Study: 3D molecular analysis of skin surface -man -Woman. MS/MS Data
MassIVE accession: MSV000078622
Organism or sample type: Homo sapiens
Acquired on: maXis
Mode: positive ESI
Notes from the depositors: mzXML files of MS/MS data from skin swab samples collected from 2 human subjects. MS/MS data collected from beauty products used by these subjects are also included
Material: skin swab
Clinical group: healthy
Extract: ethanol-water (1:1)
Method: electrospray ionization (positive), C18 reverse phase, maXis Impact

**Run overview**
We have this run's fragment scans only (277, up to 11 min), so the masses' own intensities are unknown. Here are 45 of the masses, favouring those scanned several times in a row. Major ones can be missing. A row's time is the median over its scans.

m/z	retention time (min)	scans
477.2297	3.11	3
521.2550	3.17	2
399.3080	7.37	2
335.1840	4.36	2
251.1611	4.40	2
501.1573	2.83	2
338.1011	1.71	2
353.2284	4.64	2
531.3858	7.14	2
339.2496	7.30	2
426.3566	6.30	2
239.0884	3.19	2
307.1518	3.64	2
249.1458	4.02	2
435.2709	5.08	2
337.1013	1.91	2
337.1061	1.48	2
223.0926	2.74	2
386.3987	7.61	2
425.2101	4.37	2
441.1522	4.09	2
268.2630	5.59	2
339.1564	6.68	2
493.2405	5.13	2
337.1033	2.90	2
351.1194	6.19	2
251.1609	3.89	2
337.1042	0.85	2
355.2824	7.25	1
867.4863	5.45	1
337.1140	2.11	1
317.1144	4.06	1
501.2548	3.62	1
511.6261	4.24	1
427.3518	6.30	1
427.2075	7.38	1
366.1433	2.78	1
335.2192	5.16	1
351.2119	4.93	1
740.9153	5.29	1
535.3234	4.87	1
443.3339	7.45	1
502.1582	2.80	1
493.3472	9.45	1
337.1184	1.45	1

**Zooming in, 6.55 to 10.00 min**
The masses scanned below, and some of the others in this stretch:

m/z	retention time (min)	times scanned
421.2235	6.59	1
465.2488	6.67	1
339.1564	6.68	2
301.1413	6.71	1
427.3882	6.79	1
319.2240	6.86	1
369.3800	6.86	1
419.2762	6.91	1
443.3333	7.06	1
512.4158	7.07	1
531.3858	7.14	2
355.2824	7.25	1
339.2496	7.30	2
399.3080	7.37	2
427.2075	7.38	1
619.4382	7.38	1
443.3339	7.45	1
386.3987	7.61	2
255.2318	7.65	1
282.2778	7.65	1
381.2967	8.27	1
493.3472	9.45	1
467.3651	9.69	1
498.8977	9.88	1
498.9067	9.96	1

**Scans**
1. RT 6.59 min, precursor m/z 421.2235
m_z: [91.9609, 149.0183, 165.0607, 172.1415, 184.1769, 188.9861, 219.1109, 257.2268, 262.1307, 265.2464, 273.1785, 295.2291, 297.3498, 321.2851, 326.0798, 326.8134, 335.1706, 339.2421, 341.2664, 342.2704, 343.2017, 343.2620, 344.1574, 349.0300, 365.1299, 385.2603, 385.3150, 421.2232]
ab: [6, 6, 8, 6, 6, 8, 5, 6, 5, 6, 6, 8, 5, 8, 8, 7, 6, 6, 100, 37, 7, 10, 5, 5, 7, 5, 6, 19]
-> Neutral losses: SO3 to 341.2664. Best ion formula, uncertain: C18H38NaO7S+.
Possible structures for C18H38O7S [M+Na]+ (probability): 2-[2-(2-dodecoxyethoxy)ethoxy]ethyl hydrogen sulfate, CCCCCCCCCCCCOCCOCCOCCOS(=O)(=O)O 0.38; other 0.62

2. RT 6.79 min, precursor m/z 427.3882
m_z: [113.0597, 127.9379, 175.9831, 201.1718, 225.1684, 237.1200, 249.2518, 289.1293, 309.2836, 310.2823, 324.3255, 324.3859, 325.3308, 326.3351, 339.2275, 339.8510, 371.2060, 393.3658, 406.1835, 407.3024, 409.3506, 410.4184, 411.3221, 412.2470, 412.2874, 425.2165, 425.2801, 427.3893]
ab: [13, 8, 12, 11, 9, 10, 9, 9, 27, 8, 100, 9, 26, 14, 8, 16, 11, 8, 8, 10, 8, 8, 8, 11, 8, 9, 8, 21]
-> Assigned ions: 324.3255 C21H42NO+, 113.0597 C6H9O2+. Best ion formula, uncertain: C25H51N2O3+.

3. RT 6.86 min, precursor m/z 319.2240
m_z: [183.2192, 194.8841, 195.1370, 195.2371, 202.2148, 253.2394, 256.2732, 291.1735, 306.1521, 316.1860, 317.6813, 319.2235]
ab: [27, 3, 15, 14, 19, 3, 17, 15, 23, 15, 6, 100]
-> Best ion formula, uncertain: C18H32NaO3+. Another ion of the same compound would help confirm this.

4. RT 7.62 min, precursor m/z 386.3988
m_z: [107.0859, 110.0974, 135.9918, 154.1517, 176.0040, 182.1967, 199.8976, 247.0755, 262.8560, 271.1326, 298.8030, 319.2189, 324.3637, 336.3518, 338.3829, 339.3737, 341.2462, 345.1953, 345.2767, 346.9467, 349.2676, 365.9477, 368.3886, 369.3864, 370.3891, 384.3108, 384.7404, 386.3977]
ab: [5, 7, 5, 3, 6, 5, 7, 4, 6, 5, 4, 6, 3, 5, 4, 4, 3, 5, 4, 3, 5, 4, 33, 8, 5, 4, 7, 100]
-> Neutral losses: H2O to 368.3886. Fragments: 368.3886 C24H50NO+, 110.0974 C7H12N+. Best ion formula, uncertain: C24H52NO2+.

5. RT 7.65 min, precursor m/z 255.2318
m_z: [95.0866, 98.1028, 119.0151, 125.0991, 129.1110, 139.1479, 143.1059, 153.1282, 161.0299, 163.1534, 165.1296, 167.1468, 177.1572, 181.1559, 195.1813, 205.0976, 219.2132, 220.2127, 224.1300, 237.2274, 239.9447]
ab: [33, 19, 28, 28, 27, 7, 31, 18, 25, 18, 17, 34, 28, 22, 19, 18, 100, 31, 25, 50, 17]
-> Assigned product ions: 153.1282 C10H17O+, 143.1059 C8H15O2+, 95.0866 C7H11+. Best ion formula, uncertain: C16H31O2+. Much of the strong signal is not assigned to this ion.

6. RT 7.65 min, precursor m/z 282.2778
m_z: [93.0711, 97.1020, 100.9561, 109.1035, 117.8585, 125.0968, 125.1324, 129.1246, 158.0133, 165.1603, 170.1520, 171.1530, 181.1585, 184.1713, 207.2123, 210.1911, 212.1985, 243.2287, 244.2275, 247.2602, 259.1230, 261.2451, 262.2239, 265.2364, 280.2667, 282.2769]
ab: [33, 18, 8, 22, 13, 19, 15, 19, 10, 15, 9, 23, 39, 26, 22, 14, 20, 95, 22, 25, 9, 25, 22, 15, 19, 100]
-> Best ion formula, uncertain: C18H36NO+. A better scan would help confirm this.

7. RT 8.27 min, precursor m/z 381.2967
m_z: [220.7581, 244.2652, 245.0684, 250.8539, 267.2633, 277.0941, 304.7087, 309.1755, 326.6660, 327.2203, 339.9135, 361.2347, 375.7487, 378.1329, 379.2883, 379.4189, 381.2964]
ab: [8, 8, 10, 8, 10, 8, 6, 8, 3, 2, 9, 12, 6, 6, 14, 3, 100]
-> Best ion formula, uncertain: C21H42NaO4+. Another ion of the same compound would help confirm this.

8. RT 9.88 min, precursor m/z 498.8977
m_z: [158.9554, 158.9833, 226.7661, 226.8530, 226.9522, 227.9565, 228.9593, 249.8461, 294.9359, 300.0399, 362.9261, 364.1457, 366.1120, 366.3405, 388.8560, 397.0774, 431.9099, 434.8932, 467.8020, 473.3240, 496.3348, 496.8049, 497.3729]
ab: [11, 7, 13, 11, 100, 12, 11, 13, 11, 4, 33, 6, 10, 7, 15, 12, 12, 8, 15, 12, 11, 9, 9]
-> Reads as salt cluster ion.

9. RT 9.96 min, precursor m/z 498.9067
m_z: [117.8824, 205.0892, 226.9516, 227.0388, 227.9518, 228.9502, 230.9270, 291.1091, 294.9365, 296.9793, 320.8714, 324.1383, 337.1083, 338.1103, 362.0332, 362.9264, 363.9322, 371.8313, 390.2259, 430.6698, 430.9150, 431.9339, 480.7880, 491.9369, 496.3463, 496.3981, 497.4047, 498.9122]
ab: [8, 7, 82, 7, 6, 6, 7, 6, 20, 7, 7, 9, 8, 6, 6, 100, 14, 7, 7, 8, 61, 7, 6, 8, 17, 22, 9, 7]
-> Reads as inorganic or metal-containing ion.

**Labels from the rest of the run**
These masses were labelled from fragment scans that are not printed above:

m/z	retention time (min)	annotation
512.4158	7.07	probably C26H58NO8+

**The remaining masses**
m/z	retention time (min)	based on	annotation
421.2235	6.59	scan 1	tentatively C18H38NaO7S+
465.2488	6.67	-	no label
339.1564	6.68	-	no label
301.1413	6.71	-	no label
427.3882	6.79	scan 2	tentatively C25H51N2O3+
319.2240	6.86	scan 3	tentatively C18H32NaO3+
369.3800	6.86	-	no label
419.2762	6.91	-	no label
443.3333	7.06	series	likely an ethoxylated polymer, one of a series with steps of C2H4O
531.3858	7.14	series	likely an ethoxylated polymer, one of a series with steps of C2H4O
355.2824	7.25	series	likely an ethoxylated polymer, one of a series with steps of C2H4O
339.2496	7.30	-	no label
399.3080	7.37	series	likely an ethoxylated polymer, one of a series with steps of C2H4O
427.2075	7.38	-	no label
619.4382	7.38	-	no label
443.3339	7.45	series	likely an ethoxylated polymer, one of a series with steps of C2H4O
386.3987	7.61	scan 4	tentatively C24H52NO2+
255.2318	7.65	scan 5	tentatively C16H31O2+ (the spectrum may be mixed)
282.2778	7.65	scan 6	tentatively C18H36NO+
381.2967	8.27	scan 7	tentatively C21H42NaO4+
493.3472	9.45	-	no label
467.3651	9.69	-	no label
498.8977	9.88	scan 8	probably a salt cluster ion
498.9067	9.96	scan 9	probably an inorganic or metal-containing ion